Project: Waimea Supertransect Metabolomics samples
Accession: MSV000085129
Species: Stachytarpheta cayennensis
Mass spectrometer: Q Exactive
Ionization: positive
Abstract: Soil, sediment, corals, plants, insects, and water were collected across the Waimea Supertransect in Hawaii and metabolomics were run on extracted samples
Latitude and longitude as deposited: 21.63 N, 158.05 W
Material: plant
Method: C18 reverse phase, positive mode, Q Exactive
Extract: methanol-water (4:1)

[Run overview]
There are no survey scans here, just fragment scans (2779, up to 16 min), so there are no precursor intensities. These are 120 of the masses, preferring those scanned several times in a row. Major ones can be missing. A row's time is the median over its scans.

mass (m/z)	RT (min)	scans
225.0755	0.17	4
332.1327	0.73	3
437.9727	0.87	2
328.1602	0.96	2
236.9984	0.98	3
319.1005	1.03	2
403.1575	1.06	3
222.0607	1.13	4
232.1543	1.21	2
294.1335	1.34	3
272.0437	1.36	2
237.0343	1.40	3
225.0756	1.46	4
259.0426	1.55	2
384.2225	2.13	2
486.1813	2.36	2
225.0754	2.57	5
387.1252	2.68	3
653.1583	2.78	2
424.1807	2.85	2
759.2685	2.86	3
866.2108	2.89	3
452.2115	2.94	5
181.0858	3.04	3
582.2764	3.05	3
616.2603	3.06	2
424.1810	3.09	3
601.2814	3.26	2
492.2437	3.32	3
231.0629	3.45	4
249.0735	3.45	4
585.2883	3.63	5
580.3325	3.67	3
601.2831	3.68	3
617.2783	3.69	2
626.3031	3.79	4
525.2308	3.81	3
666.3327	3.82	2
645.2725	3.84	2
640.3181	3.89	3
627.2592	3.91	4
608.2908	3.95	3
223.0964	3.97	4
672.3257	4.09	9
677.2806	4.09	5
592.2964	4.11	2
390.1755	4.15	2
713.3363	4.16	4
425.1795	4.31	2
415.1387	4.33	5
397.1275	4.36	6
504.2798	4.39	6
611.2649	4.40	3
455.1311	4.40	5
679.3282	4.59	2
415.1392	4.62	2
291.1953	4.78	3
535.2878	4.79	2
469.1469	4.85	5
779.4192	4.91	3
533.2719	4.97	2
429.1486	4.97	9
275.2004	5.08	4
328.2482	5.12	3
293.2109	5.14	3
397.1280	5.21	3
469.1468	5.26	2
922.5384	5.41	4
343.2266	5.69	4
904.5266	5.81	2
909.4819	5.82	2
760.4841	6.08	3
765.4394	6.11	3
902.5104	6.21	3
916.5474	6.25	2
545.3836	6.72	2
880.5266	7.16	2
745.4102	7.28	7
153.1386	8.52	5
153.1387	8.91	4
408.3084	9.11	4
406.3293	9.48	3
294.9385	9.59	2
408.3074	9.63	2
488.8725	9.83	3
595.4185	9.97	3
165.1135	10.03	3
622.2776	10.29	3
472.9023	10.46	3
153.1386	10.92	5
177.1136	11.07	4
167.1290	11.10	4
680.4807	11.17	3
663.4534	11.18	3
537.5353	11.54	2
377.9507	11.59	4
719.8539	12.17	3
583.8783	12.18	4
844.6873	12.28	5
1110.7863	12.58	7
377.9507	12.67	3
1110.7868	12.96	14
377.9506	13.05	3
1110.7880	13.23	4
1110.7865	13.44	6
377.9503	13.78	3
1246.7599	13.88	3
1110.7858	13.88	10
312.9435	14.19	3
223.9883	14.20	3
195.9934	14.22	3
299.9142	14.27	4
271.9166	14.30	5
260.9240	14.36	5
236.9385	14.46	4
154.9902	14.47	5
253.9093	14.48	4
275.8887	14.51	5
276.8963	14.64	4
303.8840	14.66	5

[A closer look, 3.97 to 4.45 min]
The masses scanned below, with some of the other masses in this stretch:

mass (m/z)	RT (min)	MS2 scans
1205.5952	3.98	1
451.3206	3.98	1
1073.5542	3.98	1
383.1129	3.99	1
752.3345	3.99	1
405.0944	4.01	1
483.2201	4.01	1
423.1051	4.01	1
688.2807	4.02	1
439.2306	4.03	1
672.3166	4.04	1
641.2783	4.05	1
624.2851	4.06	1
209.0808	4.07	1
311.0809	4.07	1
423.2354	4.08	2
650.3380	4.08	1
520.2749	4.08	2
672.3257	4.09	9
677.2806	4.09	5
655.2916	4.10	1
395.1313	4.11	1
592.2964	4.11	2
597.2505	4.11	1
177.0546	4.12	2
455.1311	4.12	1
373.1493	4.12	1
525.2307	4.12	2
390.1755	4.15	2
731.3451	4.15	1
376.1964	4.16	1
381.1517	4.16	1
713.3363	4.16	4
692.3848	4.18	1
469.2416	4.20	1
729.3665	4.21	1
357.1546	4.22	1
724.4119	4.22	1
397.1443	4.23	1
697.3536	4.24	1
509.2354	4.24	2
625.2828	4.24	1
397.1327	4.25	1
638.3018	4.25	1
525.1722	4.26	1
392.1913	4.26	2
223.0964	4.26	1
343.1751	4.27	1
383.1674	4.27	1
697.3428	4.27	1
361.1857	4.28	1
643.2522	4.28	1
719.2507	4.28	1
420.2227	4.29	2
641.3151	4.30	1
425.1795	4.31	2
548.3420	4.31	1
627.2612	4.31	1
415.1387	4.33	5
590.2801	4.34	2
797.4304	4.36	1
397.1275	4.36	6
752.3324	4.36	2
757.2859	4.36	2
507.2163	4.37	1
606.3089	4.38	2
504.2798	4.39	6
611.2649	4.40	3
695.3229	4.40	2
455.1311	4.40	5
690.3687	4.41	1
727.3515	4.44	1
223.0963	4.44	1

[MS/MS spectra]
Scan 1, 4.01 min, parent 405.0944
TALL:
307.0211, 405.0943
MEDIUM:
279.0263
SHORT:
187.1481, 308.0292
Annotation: Likely formula C21H18O7 ([M+Na]+, ion C21H18NaO7+).
Peaks:
405.0943 precursor
307.0211 C15H8NaO6+ (C6H10O lost)
279.0263 C14H8NaO5+

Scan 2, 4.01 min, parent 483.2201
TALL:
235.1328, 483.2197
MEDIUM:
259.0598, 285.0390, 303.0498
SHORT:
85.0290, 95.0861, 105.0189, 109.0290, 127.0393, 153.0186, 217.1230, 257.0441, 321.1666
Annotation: Ion formula probably C22H36NaO10+.
Peaks:
483.2197 precursor
259.0598 C14H11O5+
257.0441 C14H9O5+
235.1328 C14H19O3+
217.1230 C14H17O2+
127.0393 C6H7O3+
85.0290 C4H5O2+

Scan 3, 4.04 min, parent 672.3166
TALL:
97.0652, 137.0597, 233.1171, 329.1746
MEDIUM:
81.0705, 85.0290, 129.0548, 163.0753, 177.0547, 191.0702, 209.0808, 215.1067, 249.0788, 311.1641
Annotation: Formula candidates: C39H46NO9+, score 0.53. Top candidate: [M+H]+ of C39H45NO9. Under C39H46NO9+: fragments: 329.1746 C20H25O4+, 311.1641 C20H23O3+, 233.1171 C14H17O3+, 215.1067 C14H15O2+, 209.0808 C11H13O4+, 191.0702 C11H11O3+, 177.0547 C10H9O3+, 163.0753 C10H11O2+, 137.0597 C8H9O2+, 129.0548 C6H9O3+, 97.0652 C6H9O+, 85.0290 C4H5O2+, 81.0705 C6H9+.

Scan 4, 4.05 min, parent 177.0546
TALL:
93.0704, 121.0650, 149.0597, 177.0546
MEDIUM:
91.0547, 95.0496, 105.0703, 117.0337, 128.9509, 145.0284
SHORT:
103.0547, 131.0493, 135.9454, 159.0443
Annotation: Composition C10H9O3+; not identified further. Likely class: Benzofurans.
Peaks:
177.0546 precursor
149.0597 C9H9O2+ (CO lost)
145.0284 C9H5O2+ (CH4O lost)
131.0493 C9H7O+ (CH2O2 lost)
121.0650 C8H9O+ (C2O2 lost)
117.0337 C8H5O+ (C2H4O2 lost)
105.0703 C8H9+ (C2O3 lost)
95.0496 C6H7O+ (C4H2O2 lost)
93.0704 C7H9+ (C3O3 lost)
91.0547 C7H7+ (C3H2O3 lost)

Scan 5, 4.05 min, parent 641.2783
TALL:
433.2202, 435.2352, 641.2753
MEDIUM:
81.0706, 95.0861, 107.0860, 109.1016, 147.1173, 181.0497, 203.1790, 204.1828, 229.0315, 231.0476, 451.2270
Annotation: Ion formula probably C29H46NaO14+.
Peaks:
641.2753 precursor
435.2352 C22H36NaO7+
433.2202 C22H34NaO7+
231.0476 C7H12NaO7+
229.0315 C7H10NaO7+
203.1790 C15H23+
181.0497 C9H9O4+
147.1173 C11H15+
109.1016 C8H13+
107.0860 C8H11+
95.0861 C7H11+
81.0706 C6H9+

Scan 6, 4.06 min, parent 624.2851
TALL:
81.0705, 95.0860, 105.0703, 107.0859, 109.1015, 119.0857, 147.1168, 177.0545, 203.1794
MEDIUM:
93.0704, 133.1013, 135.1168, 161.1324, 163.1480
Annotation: Likely formula C27H42O15 ([M+NH4]+, ion C27H46NO15+).
Peaks:
203.1794 C15H23+
177.0545 C10H9O3+
163.1480 C12H19+
161.1324 C12H17+
147.1168 C11H15+
135.1168 C10H15+
133.1013 C10H13+
119.0857 C9H11+
109.1015 C8H13+
107.0859 C8H11+
105.0703 C8H9+
95.0860 C7H11+
93.0704 C7H9+
81.0705 C6H9+

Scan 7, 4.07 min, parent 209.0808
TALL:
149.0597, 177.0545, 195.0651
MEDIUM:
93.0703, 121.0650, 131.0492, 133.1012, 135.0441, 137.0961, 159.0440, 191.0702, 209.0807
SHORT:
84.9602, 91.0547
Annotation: Composition C11H13O4+; not identified further.
Peaks:
209.0807 precursor
195.0651 C10H11O4+ (CH2 lost)
191.0702 C11H11O3+ (H2O lost)
177.0545 C10H9O3+ (CH4O lost)
159.0440 C10H7O2+
149.0597 C9H9O2+ (C2H4O2 lost)
137.0961 C9H13O+ (C2O3 lost)
135.0441 C8H7O2+ (C3H6O2 lost)
131.0492 C9H7O+ (C2H6O3 lost)
121.0650 C8H9O+ (C3H4O3 lost)
93.0703 C7H9+

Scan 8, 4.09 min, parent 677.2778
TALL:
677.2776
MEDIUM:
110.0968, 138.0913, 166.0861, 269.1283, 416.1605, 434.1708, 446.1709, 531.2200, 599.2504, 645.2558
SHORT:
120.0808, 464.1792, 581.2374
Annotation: Neutral losses: C6H10O4 to 531.2200. Small ions: 138.0913 C8H12NO+, 120.0808 C8H10N+, 110.0968 C7H12N+.

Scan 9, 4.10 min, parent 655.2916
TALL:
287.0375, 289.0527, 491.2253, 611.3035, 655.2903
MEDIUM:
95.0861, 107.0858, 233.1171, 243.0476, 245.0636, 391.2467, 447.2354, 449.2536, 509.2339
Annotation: Neutral losses: CO2 to 611.3035, C6H10O4 to 509.2339. Small ions: 107.0858 C8H11+, 95.0861 C7H11+.

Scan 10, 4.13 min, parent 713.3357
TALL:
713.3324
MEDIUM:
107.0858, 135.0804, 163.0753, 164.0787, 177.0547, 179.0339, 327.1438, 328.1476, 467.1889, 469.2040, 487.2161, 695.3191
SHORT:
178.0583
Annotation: Ion formula probably C33H54NaO15+. This ion alone may not settle the call.
Peaks:
713.3324 precursor
487.2161 C21H36NaO11+
469.2040 C21H34NaO10+
467.1889 C21H32NaO10+
327.1438 C16H23O7+
179.0339 C9H7O4+
177.0547 C10H9O3+
163.0753 C10H11O2+
135.0804 C9H11O+
107.0858 C8H11+

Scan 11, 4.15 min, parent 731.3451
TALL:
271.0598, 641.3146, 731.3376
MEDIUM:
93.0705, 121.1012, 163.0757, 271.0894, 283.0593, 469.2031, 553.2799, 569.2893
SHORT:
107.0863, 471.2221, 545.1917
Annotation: Small ions: 121.1012 C9H13+, 93.0705 C7H9+.

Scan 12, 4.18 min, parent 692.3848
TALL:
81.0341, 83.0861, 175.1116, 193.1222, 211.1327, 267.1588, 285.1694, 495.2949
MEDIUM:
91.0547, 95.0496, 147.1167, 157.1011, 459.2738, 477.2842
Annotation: Probably MGDG 24:4;O4, C33H54O14, as [M+NH4]+.
Peaks:
495.2949 C27H43O8+
285.1694 C15H25O5+
267.1588 C15H23O4+
211.1327 C12H19O3+
193.1222 C12H17O2+
175.1116 C12H15O+
157.1011 C12H13+
147.1167 C11H15+
95.0496 C6H7O+
91.0547 C7H7+
83.0861 C6H11+
81.0341 C5H5O+

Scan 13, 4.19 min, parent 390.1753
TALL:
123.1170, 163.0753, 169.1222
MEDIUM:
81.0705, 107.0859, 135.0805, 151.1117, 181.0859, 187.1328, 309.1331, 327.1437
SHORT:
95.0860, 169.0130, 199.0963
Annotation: Likely formula C17H24O9 ([M+NH4]+, ion C17H28NO9+).
Peaks:
327.1437 C16H23O7+ (CH5NO2 lost)
309.1331 C16H21O6+
199.0963 C10H15O4+
187.1328 C10H19O3+
181.0859 C10H13O3+
169.1222 C10H17O2+
169.0130 C7H5O5+
163.0753 C10H11O2+
151.1117 C10H15O+
135.0805 C9H11O+
123.1170 C9H15+
107.0859 C8H11+
95.0860 C7H11+
81.0705 C6H9+

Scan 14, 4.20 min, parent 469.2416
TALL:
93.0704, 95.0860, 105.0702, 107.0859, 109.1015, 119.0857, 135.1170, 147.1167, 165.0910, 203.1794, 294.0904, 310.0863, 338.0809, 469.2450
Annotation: Small ions: 147.1167 C11H15+, 135.1170 C10H15+, 119.0857 C9H11+, 109.1015 C8H13+, 107.0859 C8H11+, 105.0702 C8H9+, 95.0860 C7H11+, 93.0704 C7H9+.

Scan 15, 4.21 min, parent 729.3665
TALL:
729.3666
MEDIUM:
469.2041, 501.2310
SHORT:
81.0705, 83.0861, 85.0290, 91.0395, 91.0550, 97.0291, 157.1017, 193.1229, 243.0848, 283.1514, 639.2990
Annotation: Ion formula probably C34H58NaO15+.
Peaks:
729.3666 precursor
639.2990 C30H48NaO13+ (C4H10O2 lost)
501.2310 C22H38NaO11+
469.2041 C21H34NaO10+
283.1514 C13H24NaO5+
243.0848 C9H16NaO6+
193.1229 C12H17O2+
157.1017 C12H13+
97.0291 C5H5O2+
91.0550 C7H7+
91.0395 C3H7O3+
85.0290 C4H5O2+
83.0861 C6H11+
81.0705 C6H9+

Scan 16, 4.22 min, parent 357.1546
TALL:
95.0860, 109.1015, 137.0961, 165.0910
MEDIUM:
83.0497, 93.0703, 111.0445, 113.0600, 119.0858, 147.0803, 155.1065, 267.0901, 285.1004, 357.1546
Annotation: Ion formula probably C17H25O8+. This ion alone may not settle the call.
Peaks:
357.1546 precursor
165.0910 C10H13O2+
155.1065 C9H15O2+
147.0803 C10H11O+
137.0961 C9H13O+
119.0858 C9H11+
113.0600 C6H9O2+
111.0445 C6H7O2+
109.1015 C8H13+
95.0860 C7H11+
93.0703 C7H9+
83.0497 C5H7O+

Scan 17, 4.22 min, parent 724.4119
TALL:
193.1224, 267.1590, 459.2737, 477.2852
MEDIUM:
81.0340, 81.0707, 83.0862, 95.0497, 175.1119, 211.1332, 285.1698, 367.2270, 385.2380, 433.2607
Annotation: Ion formula probably C34H62NO15+. This ion alone may not settle the call.
Peaks:
385.2380 C24H33O4+
367.2270 C24H31O3+
285.1698 C15H25O5+
267.1590 C15H23O4+
211.1332 C12H19O3+
193.1224 C12H17O2+
175.1119 C12H15O+
95.0497 C6H7O+
83.0862 C6H11+
81.0707 C6H9+
81.0340 C5H5O+

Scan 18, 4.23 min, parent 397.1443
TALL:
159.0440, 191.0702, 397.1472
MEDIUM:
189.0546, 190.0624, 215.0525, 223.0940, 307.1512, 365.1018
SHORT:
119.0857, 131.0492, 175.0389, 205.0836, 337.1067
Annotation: Formula candidates: C21H26NaO4S+, score 0.11.

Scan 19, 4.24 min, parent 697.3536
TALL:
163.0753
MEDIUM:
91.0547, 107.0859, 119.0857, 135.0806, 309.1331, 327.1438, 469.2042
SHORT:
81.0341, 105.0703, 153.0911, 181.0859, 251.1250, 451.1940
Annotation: Small ions: 135.0806 C9H11O+, 119.0857 C9H11+, 107.0859 C8H11+, 91.0547 C7H7+. Formula candidates: C34H53N2O13+, score 0.32.

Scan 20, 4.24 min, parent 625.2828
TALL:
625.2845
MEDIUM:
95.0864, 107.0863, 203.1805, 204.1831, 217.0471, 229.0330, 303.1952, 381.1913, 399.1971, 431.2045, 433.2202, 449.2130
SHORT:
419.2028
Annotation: Ion formula probably C29H46NaO13+.
Peaks:
625.2845 precursor
433.2202 C22H34NaO7+
431.2045 C22H32NaO7+
381.1913 C20H29O7+
303.1952 C19H27O3+
229.0330 C7H10NaO7+
217.0471 C10H10NaO4+
203.1805 C15H23+
107.0863 C8H11+
95.0864 C7H11+

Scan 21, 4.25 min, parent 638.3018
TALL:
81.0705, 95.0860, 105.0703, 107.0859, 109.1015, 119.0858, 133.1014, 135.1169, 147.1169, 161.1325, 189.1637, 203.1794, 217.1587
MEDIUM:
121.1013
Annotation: Likely formula C28H44O15 ([M+NH4]+, ion C28H48NO15+).
Peaks:
217.1587 C15H21O+
203.1794 C15H23+
189.1637 C14H21+
161.1325 C12H17+
147.1169 C11H15+
135.1169 C10H15+
133.1014 C10H13+
121.1013 C9H13+
119.0858 C9H11+
109.1015 C8H13+
107.0859 C8H11+
105.0703 C8H9+
95.0860 C7H11+
81.0705 C6H9+

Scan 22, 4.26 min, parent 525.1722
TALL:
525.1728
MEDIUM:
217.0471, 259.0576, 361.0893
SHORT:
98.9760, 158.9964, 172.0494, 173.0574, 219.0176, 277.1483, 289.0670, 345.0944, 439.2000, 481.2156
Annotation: Ion formula probably C26H30NaO10+.
Peaks:
525.1728 precursor
361.0893 C16H18NaO8+
345.0944 C16H18NaO7+
259.0576 C12H12NaO5+
217.0471 C10H10NaO4+
173.0574 C9H10NaO2+
172.0494 C9H9NaO2+•

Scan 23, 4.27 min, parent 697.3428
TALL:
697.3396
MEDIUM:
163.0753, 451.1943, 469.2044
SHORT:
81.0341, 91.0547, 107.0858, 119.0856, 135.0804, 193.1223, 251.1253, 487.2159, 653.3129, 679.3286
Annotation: Ion formula probably C33H54NaO14+. This ion alone may not settle the call.
Peaks:
697.3396 precursor
487.2159 C21H36NaO11+
469.2044 C21H34NaO10+
451.1943 C21H32NaO9+
251.1253 C12H20NaO4+
193.1223 C12H17O2+
163.0753 C10H11O2+
135.0804 C9H11O+
119.0856 C9H11+
107.0858 C8H11+
91.0547 C7H7+
81.0341 C5H5O+

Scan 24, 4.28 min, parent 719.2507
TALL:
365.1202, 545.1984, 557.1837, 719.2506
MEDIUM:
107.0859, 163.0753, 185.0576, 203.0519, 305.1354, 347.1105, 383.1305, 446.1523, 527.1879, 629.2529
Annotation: Likely formula C33H44O16 ([M+Na]+, ion C33H44NaO16+).
Peaks:
719.2506 precursor
557.1837 C23H34NaO14+
545.1984 C26H34NaO11+
527.1879 C26H32NaO10+
365.1202 C16H22NaO8+
347.1105 C16H20NaO7+
305.1354 C15H22NaO5+
185.0576 C10H10NaO2+
163.0753 C10H11O2+
107.0859 C8H11+

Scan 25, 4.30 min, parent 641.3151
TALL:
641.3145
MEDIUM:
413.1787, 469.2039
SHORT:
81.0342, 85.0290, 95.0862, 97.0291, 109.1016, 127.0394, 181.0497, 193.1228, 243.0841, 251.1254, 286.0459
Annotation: Small ions: 127.0394 C6H7O3+, 109.1016 C8H13+, 97.0291 C5H5O2+, 95.0862 C7H11+, 85.0290 C4H5O2+.

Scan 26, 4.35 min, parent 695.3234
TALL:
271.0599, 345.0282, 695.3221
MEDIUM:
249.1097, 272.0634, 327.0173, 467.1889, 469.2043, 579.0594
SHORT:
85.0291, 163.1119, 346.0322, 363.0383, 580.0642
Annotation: Likely formula C33H52O14 ([M+Na]+, ion C33H52NaO14+). This ion alone may not settle the call.
Peaks:
695.3221 precursor
469.2043 C21H34NaO10+
467.1889 C21H32NaO10+
271.0599 C15H11O5+
249.1097 C12H18NaO4+

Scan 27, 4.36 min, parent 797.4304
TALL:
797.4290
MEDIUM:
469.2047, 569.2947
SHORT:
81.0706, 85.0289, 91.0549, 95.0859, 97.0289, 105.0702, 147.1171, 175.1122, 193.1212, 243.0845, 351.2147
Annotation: Small ions: 147.1171 C11H15+, 105.0702 C8H9+, 97.0289 C5H5O2+, 95.0859 C7H11+, 85.0289 C4H5O2+.

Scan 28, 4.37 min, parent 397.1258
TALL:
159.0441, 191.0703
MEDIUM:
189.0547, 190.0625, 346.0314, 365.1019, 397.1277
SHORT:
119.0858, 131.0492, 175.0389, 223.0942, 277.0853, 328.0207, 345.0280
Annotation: Formula candidates: C20H22NaO7+, score 0.87. Top candidate: [M+Na]+ of C20H22O7. Under C20H22NaO7+: assigned product ions: 191.0703 C11H11O3+, 189.0547 C11H9O3+, 175.0389 C10H7O3+, 159.0441 C10H7O2+.

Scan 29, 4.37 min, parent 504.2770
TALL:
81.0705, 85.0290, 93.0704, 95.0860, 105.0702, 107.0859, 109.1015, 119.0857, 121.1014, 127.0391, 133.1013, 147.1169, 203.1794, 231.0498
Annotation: Small ions: 147.1169 C11H15+, 133.1013 C10H13+, 127.0391 C6H7O3+, 121.1014 C9H13+, 119.0857 C9H11+, 109.1015 C8H13+, 107.0859 C8H11+, 105.0702 C8H9+, 95.0860 C7H11+, 93.0704 C7H9+, 85.0290 C4H5O2+, 81.0705 C6H9+. Formula candidates: C28H42NO5S+, score 0.26.

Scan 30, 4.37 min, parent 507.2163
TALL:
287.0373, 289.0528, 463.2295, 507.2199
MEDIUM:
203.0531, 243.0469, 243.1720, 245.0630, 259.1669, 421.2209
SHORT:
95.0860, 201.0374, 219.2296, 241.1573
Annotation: Small ions: 95.0860 C7H11+.

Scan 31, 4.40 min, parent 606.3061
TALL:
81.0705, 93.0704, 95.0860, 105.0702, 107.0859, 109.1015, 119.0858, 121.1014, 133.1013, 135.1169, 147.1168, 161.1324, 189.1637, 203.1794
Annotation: Formula candidates: C35H44NO8+, score 0.70. Top candidate: [M+H]+ of C35H43NO8. Under C35H44NO8+: fragments: 203.1794 C15H23+, 189.1637 C14H21+, 161.1324 C12H17+, 147.1168 C11H15+, 135.1169 C10H15+, 133.1013 C10H13+, 121.1014 C9H13+, 119.0858 C9H11+, 109.1015 C8H13+, 107.0859 C8H11+, 105.0702 C8H9+, 95.0860 C7H11+, 93.0704 C7H9+, 81.0705 C6H9+.

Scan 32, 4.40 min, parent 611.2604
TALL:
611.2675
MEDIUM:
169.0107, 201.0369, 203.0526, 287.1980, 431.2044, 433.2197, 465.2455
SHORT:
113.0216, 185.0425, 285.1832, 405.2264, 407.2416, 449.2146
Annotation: Formula candidates: C35H40NaO8+, score 0.12.

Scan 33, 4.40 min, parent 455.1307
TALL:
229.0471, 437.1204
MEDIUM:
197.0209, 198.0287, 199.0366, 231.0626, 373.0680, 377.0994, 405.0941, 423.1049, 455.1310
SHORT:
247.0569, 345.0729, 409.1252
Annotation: Ion formula probably C22H24NaO9+.
Peaks:
455.1310 precursor
437.1204 C22H22NaO8+ (H2O lost)
423.1049 C21H20NaO8+ (CH4O lost)
377.0994 C20H18NaO6+ (C2H6O3 lost)
231.0626 C11H12NaO4+
229.0471 C11H10NaO4+
199.0366 C10H8NaO3+
198.0287 C10H7NaO3+•
197.0209 C10H6NaO3+

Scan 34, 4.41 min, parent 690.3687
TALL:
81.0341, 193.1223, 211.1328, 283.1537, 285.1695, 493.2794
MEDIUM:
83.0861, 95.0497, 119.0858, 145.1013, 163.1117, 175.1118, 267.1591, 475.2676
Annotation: Comes out with scan 26, and together they fit one molecule, C33H52O14, as [M+Na]+ there and [M+NH4]+ here. A weak lead: MGDG 24:5;O4, C33H52O14, [M+NH4]+.
Peaks:
493.2794 C27H41O8+
285.1695 C15H25O5+
283.1537 C15H23O5+
267.1591 C15H23O4+
211.1328 C12H19O3+
193.1223 C12H17O2+
175.1118 C12H15O+
163.1117 C11H15O+
145.1013 C11H13+
119.0858 C9H11+
95.0497 C6H7O+
83.0861 C6H11+
81.0341 C5H5O+

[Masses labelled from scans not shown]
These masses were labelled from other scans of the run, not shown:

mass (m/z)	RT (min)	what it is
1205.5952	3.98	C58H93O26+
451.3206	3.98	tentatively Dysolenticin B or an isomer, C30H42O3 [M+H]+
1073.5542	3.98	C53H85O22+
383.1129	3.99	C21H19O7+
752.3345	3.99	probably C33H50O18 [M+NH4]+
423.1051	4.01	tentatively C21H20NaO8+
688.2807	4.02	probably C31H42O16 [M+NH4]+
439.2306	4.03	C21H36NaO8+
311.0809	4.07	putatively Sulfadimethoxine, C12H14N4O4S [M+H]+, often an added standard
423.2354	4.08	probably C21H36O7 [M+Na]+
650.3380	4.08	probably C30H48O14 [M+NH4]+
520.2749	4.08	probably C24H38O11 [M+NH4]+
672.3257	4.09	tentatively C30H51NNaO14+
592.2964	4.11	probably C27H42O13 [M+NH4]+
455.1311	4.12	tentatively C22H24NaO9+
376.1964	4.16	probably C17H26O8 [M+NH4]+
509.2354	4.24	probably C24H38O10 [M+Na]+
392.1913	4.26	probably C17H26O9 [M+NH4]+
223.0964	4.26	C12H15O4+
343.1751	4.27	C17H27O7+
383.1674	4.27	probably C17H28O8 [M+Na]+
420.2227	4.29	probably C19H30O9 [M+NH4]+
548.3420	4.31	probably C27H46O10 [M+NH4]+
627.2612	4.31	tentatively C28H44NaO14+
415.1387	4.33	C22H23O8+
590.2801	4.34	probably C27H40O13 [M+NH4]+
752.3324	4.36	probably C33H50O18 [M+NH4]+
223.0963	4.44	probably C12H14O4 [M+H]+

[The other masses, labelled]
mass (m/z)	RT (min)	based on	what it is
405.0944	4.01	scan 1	probably C21H18O7 [M+Na]+
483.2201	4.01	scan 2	tentatively C22H36NaO10+
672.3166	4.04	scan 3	unassigned
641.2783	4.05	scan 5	tentatively C29H46NaO14+
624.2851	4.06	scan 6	probably C27H42O15 [M+NH4]+
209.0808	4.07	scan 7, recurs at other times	C11H13O4+ (perhaps background, or a peak's tail)
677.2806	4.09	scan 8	unassigned
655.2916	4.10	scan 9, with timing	probably [M+Na]+ of the molecule that gives 650.3380 (C30H48O14)
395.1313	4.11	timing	probably [M+Na]+ of the molecule that gives 390.1755 (C17H24O9)
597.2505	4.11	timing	probably [M+Na]+ of the molecule that gives 592.2964 (C27H42O13)
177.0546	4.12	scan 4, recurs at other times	C10H9O3+ (perhaps background, or a peak's tail)
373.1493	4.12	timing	probably [M+H]+ of the molecule that gives 390.1755 (C17H24O9)
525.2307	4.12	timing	probably [M+Na]+ of the molecule that gives 520.2749 (C24H38O11)
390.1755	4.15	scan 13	probably C17H24O9 [M+NH4]+
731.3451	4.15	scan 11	unassigned
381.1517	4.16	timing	probably [M+Na]+ of the molecule that gives 376.1964 (C17H26O8)
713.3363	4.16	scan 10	tentatively C33H54NaO15+
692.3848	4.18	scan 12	likely MGDG 24:4;O4, C33H54O14 [M+NH4]+
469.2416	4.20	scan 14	unassigned
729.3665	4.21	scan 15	tentatively C34H58NaO15+
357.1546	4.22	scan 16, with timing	probably [M+H-H2O]+ of the molecule that gives 392.1913 (C17H26O9)
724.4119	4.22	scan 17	tentatively C34H62NO15+
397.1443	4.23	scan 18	unassigned
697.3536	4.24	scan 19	unassigned
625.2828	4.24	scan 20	tentatively C29H46NaO13+
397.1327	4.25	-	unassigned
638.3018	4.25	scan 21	probably C28H44O15 [M+NH4]+
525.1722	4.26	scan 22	tentatively C26H30NaO10+
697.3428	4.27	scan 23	tentatively C33H54NaO14+
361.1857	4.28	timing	probably [M+H]+ of the molecule that gives 383.1674 (C17H28O8)
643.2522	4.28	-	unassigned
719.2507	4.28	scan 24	probably C33H44O16 [M+Na]+
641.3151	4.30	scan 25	unassigned
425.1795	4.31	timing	probably [M+Na]+ of the molecule that gives 420.2227 (C19H30O9)
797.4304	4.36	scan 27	unassigned
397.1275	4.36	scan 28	unassigned
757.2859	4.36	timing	probably [M+Na]+ of the molecule that gives 752.3324 (C33H50O18)
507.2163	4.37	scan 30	unassigned
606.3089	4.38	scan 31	unassigned
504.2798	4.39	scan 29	unassigned
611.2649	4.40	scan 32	unassigned
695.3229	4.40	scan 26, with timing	probably [M+Na]+ of the molecule that gives 690.3687 (tentatively MGDG 24:5;O4)
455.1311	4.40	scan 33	tentatively C22H24NaO9+
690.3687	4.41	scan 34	tentatively MGDG 24:5;O4, C33H52O14 [M+NH4]+
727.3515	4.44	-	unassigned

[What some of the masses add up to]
- At 4.08 min, 2 masses probably come from one molecule, C30H48O14: 650.3380 [M+NH4]+ and 655.2916 [M+Na]+.
- At 4.08 min, 2 masses probably come from one molecule, C24H38O11: 520.2749 [M+NH4]+ and 525.2307 [M+Na]+.
- At 4.11 min, 2 masses probably come from one molecule, C27H42O13: 592.2964 [M+NH4]+ and 597.2505 [M+Na]+.
- At 4.15 min, 3 masses probably come from one molecule, C17H24O9: 390.1755 [M+NH4]+, 373.1493 [M+H]+ and 395.1313 [M+Na]+.
- At 4.16 min, 2 masses probably come from one molecule, C17H26O8: 376.1964 [M+NH4]+ and 381.1517 [M+Na]+.
- At 4.26 min, 2 masses probably come from one molecule, C17H26O9: 392.1913 [M+NH4]+ and 357.1546 [M+H-H2O]+.
- At 4.27 min, 2 masses probably come from one molecule, C17H28O8: 383.1674 [M+Na]+ and 361.1857 [M+H]+.
- At 4.29 min, 2 masses probably come from one molecule, C19H30O9: 420.2227 [M+NH4]+ and 425.1795 [M+Na]+.
- At 4.36 min, 2 masses probably come from one molecule, C33H50O18: 752.3324 [M+NH4]+ and 757.2859 [M+Na]+.
- At 4.41 min, 2 masses probably come from one molecule, tentatively MGDG 24:5;O4 (C33H52O14): 690.3687 [M+NH4]+ and 695.3229 [M+Na]+.